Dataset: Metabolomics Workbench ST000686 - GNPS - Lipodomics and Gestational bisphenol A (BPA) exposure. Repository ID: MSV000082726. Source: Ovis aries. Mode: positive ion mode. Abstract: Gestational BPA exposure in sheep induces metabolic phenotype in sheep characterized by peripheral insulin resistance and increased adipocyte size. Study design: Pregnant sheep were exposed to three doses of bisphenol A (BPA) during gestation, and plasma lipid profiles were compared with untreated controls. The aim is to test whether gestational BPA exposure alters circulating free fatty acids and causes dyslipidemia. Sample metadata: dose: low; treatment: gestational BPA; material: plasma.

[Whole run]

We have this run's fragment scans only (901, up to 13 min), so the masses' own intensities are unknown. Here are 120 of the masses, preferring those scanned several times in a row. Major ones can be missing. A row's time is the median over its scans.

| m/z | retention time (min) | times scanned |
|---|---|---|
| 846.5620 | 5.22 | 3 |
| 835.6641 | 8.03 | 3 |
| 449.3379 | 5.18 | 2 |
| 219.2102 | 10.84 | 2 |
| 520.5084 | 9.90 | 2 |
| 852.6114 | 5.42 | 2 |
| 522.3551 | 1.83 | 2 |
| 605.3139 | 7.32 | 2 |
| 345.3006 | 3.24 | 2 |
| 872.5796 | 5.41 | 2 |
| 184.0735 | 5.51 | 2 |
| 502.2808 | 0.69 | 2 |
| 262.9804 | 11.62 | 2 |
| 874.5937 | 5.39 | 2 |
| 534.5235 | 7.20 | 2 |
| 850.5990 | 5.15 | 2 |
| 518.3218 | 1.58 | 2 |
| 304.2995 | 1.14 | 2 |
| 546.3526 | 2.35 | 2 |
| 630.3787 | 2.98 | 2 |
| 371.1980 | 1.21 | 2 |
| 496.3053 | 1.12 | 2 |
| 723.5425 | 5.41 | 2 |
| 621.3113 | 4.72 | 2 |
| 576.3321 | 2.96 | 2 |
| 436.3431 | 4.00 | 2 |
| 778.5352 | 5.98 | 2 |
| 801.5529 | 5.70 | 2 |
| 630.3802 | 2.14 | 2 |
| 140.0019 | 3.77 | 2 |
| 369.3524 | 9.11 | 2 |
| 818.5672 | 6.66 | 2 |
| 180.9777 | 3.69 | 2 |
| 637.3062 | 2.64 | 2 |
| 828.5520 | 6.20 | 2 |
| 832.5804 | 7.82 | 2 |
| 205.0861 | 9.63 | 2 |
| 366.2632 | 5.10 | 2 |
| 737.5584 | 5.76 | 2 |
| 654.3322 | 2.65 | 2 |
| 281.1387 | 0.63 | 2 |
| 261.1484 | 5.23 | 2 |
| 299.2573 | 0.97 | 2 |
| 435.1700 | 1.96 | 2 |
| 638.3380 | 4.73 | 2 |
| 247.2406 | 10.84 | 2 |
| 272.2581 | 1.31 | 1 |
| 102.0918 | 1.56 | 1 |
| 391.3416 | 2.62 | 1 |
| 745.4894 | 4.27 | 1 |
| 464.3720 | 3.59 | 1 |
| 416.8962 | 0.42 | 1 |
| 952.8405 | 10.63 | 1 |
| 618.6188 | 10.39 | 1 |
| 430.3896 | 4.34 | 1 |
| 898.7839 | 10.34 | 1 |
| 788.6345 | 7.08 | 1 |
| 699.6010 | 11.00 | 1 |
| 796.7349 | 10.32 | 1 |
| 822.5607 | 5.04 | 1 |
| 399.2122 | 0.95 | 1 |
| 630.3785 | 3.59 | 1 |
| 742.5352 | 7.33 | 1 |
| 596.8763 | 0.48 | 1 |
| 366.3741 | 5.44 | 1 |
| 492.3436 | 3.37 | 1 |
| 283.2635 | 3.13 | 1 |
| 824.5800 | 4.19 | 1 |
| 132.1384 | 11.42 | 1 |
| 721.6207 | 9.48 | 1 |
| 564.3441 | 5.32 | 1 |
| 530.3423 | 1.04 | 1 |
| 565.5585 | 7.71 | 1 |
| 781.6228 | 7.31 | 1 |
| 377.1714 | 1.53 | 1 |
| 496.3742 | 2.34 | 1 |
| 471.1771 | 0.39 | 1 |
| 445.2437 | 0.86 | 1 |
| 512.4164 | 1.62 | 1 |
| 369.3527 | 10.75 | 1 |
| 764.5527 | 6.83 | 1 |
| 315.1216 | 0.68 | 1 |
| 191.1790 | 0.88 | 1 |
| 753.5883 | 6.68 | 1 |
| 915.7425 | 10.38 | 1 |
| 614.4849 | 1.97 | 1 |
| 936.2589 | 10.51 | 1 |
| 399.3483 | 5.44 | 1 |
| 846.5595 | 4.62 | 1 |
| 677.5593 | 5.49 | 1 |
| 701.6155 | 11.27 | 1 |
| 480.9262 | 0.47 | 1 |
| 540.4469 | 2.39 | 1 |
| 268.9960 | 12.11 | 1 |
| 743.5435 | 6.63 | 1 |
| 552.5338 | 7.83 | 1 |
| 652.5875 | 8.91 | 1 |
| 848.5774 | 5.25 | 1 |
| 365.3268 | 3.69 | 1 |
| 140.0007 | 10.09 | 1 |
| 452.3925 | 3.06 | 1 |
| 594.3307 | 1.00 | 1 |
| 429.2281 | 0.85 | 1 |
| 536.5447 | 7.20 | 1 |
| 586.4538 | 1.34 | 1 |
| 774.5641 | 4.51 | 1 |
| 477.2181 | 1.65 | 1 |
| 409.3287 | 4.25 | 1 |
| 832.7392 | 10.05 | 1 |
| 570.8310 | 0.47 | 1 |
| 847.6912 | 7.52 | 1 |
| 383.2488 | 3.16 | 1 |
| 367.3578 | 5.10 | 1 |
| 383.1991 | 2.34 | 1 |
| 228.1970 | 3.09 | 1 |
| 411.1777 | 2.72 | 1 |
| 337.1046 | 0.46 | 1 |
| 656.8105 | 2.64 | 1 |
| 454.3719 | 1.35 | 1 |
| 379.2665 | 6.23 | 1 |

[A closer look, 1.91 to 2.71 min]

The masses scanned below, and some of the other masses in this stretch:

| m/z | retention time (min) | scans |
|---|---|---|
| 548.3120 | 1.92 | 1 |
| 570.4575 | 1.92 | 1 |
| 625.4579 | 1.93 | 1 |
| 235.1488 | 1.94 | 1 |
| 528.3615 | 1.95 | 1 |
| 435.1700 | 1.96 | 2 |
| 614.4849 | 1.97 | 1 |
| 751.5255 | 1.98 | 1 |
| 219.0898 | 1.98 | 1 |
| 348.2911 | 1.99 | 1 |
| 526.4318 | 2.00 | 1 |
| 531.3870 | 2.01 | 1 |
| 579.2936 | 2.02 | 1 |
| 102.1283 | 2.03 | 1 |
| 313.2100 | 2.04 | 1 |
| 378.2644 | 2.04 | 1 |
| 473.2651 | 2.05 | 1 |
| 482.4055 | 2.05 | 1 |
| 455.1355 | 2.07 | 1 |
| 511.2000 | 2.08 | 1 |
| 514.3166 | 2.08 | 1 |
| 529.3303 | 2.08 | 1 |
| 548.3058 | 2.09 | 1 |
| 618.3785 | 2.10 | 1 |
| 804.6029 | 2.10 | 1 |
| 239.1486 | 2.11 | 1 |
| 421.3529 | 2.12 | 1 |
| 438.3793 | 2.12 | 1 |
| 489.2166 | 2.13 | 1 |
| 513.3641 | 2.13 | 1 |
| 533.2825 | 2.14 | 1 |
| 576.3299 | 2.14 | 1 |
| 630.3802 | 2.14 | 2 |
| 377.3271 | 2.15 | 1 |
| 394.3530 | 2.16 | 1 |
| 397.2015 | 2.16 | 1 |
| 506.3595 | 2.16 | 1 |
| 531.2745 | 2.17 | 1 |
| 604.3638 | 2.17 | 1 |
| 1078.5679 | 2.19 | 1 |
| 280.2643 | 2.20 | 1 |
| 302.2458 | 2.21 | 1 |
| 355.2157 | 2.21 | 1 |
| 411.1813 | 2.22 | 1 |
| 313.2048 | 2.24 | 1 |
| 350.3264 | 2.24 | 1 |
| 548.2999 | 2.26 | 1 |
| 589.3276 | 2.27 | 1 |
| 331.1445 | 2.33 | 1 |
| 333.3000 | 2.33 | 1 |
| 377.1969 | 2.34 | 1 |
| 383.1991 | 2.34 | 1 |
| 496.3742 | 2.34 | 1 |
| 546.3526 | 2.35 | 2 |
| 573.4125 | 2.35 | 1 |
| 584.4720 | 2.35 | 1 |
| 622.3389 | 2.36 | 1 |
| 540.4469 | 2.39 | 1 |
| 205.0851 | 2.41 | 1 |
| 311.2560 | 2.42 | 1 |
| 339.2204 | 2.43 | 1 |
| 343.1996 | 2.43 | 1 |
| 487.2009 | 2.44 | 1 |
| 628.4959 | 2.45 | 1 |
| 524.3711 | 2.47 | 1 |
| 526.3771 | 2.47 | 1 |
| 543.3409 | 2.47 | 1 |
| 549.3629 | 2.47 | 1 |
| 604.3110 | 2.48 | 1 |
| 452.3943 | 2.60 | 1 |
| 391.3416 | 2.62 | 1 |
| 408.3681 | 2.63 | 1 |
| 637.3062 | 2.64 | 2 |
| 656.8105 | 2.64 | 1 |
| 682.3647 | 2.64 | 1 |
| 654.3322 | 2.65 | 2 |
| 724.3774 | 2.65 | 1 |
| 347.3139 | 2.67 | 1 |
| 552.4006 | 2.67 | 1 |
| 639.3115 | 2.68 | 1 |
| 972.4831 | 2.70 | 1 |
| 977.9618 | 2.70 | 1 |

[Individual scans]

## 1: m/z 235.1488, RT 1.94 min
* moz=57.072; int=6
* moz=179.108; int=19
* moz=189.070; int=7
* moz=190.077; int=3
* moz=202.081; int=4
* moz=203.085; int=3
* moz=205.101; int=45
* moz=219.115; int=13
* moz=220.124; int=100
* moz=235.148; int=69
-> Best ion formula, uncertain: C18H19+.

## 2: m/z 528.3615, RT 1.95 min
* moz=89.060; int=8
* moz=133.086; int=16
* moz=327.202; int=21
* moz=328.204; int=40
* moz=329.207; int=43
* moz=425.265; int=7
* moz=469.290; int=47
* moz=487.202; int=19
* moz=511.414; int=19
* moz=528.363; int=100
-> Mass differences fit C3H9N to 469.290. By mass alone: 89.060 C4H9O2+.

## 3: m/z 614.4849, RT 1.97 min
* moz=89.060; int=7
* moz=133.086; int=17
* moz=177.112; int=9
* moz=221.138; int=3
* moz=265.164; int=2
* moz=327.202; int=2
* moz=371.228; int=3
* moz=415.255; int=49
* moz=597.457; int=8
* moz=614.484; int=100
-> Mass differences fit NH3 to 597.457. Assigned ions: 415.255 C18H39O10+, 133.086 C6H13O3+. C31H68NO10+; most likely C31H64O10 as [M+NH4]+. No structure assigned.
Structure candidates for C31H64O10 [M+NH4]+, most likely first:
CCCCCCCCCCCCCOCCOCCOCCOCCOCCOCCOCCOCCOCCO: 0.05
CCCCCCCC(CCCCC)OCCOCCOCCOCCOCCOCCOCCOCCOCCO: 0.05
CCCCCCCCCCCC(C)OCCOCCOCCOCCOCCOCCOCCOCCOCCO (in silico): 0.03
something else: 0.87

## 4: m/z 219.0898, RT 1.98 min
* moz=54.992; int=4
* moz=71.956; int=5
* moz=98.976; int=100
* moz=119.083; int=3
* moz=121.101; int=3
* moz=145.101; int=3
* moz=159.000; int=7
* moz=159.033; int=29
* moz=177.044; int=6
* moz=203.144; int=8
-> Likely metal adduct ion.

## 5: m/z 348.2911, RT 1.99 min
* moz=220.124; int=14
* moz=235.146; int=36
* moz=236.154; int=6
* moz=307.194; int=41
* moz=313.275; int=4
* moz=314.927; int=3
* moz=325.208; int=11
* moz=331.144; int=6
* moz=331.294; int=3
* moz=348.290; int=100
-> Best ion formula, uncertain: C22H38NO2+. This scan alone may not settle the call. Some main peaks are unassigned, so the spectrum may be mixed.

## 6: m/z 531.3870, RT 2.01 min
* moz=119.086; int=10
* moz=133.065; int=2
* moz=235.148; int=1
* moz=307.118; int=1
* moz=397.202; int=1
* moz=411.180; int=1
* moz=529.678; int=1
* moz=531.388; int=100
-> C27H56NaO8+; most likely C27H56O8 as [M+Na]+. No structure assigned. Class: Organooxygen compounds. Another ion of the same compound would help confirm this.

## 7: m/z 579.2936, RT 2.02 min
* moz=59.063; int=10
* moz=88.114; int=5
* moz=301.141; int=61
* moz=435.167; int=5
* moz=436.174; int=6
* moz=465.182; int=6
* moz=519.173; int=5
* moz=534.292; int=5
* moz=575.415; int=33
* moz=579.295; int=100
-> Best ion formula, uncertain: C32H44NaO8+. This scan alone may not settle the call.

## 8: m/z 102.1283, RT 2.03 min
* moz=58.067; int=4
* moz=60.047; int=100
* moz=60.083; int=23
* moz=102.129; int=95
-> Best ion formula, uncertain: C6H16N+.

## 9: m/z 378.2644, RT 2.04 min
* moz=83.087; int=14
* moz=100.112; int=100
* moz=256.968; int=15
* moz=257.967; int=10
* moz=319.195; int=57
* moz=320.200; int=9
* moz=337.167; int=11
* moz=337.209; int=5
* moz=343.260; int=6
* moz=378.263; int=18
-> C22H36NO4+; most likely C22H35NO4 as [M+H]+. No structure assigned.

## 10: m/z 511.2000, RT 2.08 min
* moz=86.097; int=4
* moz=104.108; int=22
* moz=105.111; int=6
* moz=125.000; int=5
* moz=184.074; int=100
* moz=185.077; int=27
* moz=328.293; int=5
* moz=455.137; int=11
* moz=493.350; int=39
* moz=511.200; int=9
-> Mass differences fit C4H8 to 455.137. By mass alone: 104.108 C5H14NO+.

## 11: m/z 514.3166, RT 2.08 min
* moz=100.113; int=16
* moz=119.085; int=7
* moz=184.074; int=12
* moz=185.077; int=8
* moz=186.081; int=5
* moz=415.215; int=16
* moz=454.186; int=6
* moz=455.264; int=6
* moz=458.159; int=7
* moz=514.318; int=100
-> By mass alone: 100.113 C6H14N+.

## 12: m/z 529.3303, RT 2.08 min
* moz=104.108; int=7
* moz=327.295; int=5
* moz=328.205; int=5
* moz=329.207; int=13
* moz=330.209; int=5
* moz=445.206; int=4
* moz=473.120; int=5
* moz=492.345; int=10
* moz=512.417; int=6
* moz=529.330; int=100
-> By mass alone: 104.108 C5H14NO+.

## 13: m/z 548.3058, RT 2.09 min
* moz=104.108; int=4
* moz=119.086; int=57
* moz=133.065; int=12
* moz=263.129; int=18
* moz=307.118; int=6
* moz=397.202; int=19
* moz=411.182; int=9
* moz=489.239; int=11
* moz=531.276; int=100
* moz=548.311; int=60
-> By mass alone: 119.086 C9H11+.

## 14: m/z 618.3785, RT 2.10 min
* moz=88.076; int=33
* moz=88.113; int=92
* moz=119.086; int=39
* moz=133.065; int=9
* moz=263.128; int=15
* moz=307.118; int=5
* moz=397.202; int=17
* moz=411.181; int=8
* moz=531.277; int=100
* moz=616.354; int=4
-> By mass alone: 119.086 C9H11+, 88.113 C5H14N+, 88.076 C4H10NO+. Formula candidates: C38H52NO6+, score 0.21.

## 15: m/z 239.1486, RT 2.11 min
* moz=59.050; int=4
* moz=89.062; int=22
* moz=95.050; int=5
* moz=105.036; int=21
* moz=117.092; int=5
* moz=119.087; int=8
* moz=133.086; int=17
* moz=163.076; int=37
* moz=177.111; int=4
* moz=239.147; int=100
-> The ion is C10H23O6+. This scan alone may not settle the call.

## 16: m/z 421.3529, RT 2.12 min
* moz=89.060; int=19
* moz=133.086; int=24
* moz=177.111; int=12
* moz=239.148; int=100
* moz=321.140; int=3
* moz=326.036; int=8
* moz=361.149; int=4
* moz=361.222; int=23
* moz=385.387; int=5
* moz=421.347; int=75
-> By mass alone: 89.060 C4H9O2+. Formula candidates: C23H49O6+, score 0.66. The first would be C23H48O6 as [M+H]+.

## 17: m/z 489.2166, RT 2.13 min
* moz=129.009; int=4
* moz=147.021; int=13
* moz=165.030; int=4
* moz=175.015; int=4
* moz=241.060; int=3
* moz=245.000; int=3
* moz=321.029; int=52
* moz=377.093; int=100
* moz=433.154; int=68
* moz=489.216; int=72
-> Mass differences fit C4H8 to 433.154. Best ion formula, uncertain: C23H39O7P2+. Another ion of the same compound would help confirm this.

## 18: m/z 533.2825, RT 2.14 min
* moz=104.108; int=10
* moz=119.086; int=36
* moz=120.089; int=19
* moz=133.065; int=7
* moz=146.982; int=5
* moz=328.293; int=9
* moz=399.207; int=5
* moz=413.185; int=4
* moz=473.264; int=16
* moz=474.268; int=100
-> Mass differences fit C2H4O2 to 473.264. By mass alone: 119.086 C9H11+, 104.108 C5H14NO+.

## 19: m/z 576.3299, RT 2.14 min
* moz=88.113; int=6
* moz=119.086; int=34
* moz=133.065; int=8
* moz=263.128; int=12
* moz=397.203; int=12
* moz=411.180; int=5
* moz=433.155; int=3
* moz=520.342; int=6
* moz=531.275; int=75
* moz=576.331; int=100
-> Mass differences fit C2H7N to 531.275. By mass alone: 119.086 C9H11+, 88.113 C5H14N+. Formula candidates: C28H51NO9P+, score 0.26; C35H46NO6+, score 0.09.

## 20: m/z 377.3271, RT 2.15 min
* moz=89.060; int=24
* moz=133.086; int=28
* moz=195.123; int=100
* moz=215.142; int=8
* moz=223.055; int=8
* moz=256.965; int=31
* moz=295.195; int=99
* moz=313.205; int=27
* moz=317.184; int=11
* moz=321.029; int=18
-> Best ion formula, uncertain: C21H45O5+. This scan alone may not settle the call.

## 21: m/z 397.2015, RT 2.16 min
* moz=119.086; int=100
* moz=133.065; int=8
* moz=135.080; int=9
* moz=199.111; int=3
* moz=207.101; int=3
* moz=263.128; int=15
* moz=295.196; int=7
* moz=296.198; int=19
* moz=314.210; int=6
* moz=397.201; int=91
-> Fragment formulas: 263.128 C15H19O4+, 135.080 C9H11O+, 133.065 C9H9O+, 119.086 C9H11+. Best ion formula, uncertain: C24H29O5+.
Structure candidates for C24H30O6 [M+H-H2O]+, most likely first:
Dimethyldibenzylidene sorbitol, Cc1ccc(C2OC3COC(c4ccc(C)c(C)c4)OC3C(C(O)CO)O2)cc1C: 0.17
something else: 0.83

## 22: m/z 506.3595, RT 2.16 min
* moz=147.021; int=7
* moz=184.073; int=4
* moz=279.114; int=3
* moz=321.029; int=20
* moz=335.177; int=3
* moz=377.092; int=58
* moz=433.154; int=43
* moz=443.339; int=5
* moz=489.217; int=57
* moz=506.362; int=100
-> Assigned ions: 184.073 C5H15NO4P+, 147.021 C5H8O3P+. Best ion formula, uncertain: C26H53NO6P+. Some main peaks are unassigned, so the spectrum may be mixed.

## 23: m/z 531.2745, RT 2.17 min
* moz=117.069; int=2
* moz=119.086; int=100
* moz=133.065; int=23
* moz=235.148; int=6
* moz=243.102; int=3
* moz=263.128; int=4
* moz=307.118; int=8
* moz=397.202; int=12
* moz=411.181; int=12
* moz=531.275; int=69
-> Best ion formula, uncertain: C33H39O6+. Another ion of the same compound would help confirm this.

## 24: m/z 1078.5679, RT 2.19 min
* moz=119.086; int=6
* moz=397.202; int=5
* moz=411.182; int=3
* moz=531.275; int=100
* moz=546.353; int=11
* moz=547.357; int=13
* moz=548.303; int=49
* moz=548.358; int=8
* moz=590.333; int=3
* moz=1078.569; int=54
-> Best ion formula, uncertain: C66H80NO12+. Another ion of the same compound would help confirm this. Some main peaks are unassigned, so the spectrum may be mixed.

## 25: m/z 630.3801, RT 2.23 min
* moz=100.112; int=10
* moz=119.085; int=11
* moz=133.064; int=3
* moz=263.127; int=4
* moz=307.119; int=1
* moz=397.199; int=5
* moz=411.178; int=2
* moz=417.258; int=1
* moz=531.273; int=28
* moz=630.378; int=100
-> By mass alone: 119.085 C9H11+, 100.112 C6H14N+. Formula candidates: C39H52NO6+, score 0.15.

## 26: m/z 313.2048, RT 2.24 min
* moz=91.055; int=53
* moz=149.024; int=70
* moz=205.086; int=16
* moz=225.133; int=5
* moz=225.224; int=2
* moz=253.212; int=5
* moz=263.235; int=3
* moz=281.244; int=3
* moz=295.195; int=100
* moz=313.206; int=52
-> Mass differences fit H2O to 295.195. By mass alone: 91.055 C7H7+.

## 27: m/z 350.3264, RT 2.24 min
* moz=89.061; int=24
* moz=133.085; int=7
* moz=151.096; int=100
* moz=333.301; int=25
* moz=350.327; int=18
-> Mass differences fit NH3 to 333.301. Assigned product ions: 333.301 C19H41O4+, 151.096 C6H15O4+. Tentatively 2-[2-(2-tridecoxyethoxy)ethoxy]ethanol, CCCCCCCCCCCCCOCCOCCOCCO or a related isomer (C19H40O4, [M+NH4]+). Class: Organooxygen compounds.

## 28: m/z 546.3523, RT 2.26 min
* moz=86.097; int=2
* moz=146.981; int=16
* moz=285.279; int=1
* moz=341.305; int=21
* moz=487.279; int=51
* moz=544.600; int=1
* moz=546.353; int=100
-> Mass differences fit C3H9N to 487.279. Fragments: 487.279 C23H45NaO7P+, 341.305 C21H41O3+, 146.981 C2H5NaO4P+. Likely the lipid LPC 18:0 (C26H54NO7P, [M+Na]+).

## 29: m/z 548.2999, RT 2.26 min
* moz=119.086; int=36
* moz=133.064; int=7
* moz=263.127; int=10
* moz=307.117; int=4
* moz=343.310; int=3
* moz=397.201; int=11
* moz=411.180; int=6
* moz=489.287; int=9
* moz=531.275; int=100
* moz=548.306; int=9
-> Mass differences fit NH3 to 531.275. Assigned ions: 531.275 C33H39O6+, 411.180 C24H27O6+, 397.201 C24H29O5+, 263.127 C15H19O4+, 133.064 C9H9O+, 119.086 C9H11+. C33H42NO6+; most likely C33H38O6 as [M+NH4]+. No structure assigned.

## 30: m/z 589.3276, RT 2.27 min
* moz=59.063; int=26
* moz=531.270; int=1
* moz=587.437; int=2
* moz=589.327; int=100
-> Best ion formula, uncertain: C35H45N2O6+. Another ion of the same compound would help confirm this.

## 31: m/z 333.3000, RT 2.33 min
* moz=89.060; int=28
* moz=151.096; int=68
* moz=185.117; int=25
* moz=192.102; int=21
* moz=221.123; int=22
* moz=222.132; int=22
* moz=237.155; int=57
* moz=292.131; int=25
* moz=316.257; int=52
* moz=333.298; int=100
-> C19H41O4+; most likely C19H40O4 as [M+H]+. No structure assigned.

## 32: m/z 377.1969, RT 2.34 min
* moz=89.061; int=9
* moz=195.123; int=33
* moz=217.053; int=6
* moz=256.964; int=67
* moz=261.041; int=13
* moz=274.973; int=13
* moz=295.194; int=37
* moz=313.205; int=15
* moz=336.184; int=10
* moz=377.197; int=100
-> Best ion formula, uncertain: C16H34NaO6S+. The call may need more than this one scan.

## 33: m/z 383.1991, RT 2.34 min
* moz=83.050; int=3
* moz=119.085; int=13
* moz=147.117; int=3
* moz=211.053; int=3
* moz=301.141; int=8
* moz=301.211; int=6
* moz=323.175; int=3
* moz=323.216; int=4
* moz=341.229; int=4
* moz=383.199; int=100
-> By mass alone: 147.117 C11H15+, 119.085 C9H11+, 83.050 C5H7O+.

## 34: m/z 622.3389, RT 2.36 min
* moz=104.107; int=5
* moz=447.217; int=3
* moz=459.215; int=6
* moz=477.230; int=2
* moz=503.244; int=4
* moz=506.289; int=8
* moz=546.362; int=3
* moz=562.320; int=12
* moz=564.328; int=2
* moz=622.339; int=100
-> Mass differences fit C2H4O2 to 562.320. By mass alone: 104.107 C5H14NO+.

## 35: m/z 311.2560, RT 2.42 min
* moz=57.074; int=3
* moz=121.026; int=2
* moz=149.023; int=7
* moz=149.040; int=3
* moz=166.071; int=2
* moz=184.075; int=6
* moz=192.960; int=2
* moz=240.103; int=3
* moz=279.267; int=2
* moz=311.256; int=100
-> Not annotated.

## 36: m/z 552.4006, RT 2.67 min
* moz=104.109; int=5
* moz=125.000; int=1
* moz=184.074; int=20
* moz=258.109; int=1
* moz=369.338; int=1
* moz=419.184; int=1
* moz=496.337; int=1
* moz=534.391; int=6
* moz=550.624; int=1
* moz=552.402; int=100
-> Mass differences fit H2O to 534.391. Peaks explained: 534.391 C28H57NO6P+, 369.338 C23H45O3+, 258.109 C8H21NO6P+, 184.074 C5H15NO4P+, 125.000 C2H6O4P+. C28H59NO7P+; most likely C28H58NO7P as [M+H]+. No structure assigned. Class: Glycerophospholipids.

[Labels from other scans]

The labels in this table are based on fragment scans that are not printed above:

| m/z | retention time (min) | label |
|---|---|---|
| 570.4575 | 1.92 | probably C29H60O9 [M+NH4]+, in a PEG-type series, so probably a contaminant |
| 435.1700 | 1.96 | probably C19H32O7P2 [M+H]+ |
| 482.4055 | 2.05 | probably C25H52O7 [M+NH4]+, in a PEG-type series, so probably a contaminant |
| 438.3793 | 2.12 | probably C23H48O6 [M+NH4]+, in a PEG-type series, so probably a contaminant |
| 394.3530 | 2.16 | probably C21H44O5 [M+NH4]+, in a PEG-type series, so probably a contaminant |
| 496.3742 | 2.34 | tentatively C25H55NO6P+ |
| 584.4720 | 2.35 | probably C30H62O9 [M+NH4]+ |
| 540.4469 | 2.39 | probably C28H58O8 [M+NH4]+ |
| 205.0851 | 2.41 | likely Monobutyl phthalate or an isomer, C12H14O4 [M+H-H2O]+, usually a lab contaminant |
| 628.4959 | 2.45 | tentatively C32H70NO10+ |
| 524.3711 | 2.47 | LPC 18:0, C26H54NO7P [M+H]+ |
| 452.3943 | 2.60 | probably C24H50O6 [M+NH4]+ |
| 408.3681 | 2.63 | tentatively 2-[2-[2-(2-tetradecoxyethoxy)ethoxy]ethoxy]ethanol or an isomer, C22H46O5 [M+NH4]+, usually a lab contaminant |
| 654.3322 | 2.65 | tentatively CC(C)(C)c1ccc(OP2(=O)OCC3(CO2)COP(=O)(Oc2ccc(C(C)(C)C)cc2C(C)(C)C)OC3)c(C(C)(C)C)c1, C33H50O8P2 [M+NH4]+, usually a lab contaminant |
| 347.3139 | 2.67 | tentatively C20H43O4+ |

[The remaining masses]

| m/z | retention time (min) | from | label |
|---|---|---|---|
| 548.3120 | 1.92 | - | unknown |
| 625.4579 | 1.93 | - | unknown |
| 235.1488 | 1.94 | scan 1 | tentatively C18H19+ |
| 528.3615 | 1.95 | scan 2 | unknown |
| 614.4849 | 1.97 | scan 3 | probably C31H64O10 [M+NH4]+, in a PEG-type series, so probably a contaminant |
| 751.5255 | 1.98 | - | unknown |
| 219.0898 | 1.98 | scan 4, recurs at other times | probably a metal adduct ion (perhaps background, or a peak's tail) |
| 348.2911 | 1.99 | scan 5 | tentatively C22H38NO2+ (the spectrum may be mixed) |
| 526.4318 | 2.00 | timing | probably [M+NH4]+ of the molecule that gives 531.3870 (C27H56O8) |
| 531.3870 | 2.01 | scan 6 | probably C27H56O8 [M+Na]+ |
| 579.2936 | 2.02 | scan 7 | tentatively C32H44NaO8+ |
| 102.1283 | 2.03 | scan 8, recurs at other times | tentatively C6H16N+ (perhaps background, or a peak's tail) |
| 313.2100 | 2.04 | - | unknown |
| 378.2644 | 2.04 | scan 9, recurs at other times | probably C22H35NO4 [M+H]+ (perhaps background, or a peak's tail) |
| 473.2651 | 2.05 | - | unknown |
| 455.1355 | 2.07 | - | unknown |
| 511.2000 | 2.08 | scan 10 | unknown |
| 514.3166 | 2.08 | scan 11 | unknown |
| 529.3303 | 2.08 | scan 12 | unknown |
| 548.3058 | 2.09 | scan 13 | unknown |
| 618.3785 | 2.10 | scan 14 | unknown |
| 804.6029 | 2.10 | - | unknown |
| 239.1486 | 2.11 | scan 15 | probably C10H23O6+ |
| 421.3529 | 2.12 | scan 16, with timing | probably [M+H]+ of the molecule that gives 438.3793 (C23H48O6), in a PEG-type series, so probably a contaminant |
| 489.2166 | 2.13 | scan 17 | tentatively C23H39O7P2+ |
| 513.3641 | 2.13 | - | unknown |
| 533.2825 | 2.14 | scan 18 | unknown |
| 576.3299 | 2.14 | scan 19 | unknown |
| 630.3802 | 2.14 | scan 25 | unknown |
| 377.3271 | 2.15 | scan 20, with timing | probably [M+H]+ of the molecule that gives 394.3530 (C21H44O5), in a PEG-type series, so probably a contaminant |
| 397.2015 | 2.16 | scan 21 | tentatively C24H29O5+ |
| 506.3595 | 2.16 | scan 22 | tentatively C26H53NO6P+ (the spectrum may be mixed) |
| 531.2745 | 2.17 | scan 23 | tentatively C33H39O6+ |
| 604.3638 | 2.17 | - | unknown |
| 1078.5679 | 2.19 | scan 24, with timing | probably [2M+NH4]+ of the molecule that gives 548.2999 (C33H38O6) |
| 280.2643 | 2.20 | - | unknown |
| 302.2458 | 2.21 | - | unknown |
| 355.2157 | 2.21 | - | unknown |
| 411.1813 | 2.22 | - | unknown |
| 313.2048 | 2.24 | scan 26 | unknown |
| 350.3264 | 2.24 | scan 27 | tentatively 2-[2-(2-tridecoxyethoxy)ethoxy]ethanol or an isomer, C19H40O4 [M+NH4]+, usually a lab contaminant |
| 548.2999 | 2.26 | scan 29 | probably C33H38O6 [M+NH4]+ |
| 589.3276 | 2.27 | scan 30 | tentatively C35H45N2O6+ |
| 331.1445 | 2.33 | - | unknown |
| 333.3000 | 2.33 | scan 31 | probably C19H40O4 [M+H]+ |
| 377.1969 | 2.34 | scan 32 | tentatively C16H34NaO6S+ |
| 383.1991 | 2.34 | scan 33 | unknown |
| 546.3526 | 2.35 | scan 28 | likely LPC 18:0, C26H54NO7P [M+Na]+ |
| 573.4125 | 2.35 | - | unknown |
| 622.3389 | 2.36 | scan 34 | unknown |
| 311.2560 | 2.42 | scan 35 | unknown |
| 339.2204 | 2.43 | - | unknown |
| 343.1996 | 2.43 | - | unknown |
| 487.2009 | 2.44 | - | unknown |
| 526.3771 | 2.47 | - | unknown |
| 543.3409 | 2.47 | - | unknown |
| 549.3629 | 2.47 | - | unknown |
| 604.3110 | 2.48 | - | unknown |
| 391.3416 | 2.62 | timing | probably [M+H]+ of the molecule that gives 408.3681 (C22H46O5), usually a lab contaminant |
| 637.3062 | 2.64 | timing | probably [M+H]+ of the molecule that gives 654.3322 (C33H50O8P2), usually a lab contaminant |
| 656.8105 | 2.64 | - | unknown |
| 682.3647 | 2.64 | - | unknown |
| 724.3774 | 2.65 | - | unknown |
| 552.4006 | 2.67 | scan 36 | probably C28H58NO7P [M+H]+ |
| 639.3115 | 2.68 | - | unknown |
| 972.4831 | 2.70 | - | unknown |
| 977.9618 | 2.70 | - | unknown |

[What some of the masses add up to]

- At 2.01 min, 2 masses probably come from one molecule, C27H56O8: 531.3870 [M+Na]+ and 526.4318 [M+NH4]+.
- At 2.12 min, 2 masses probably come from one molecule, C23H48O6, in a PEG-type series, so probably a contaminant: 438.3793 [M+NH4]+ and 421.3529 [M+H]+.
- At 2.16 min, 2 masses probably come from one molecule, C21H44O5, in a PEG-type series, so probably a contaminant: 394.3530 [M+NH4]+ and 377.3271 [M+H]+.
- At 2.26 min, 2 masses probably come from one molecule, C33H38O6: 548.2999 [M+NH4]+ and 1078.5679 [2M+NH4]+.
- At 2.63 min, 2 masses probably come from one molecule, tentatively 2-[2-[2-(2-tetradecoxyethoxy)ethoxy]ethoxy]ethanol or an isomer (C22H46O5), usually a lab contaminant: 408.3681 [M+NH4]+ and 391.3416 [M+H]+.
- At 2.65 min, 2 masses probably come from one molecule, tentatively CC(C)(C)c1ccc(OP2(=O)OCC3(CO2)COP(=O)(Oc2ccc(C(C)(C)C)cc2C(C)(C)C)OC3)c(C(C)(C)C)c1 (C33H50O8P2), usually a lab contaminant: 654.3322 [M+NH4]+ and 637.3062 [M+H]+.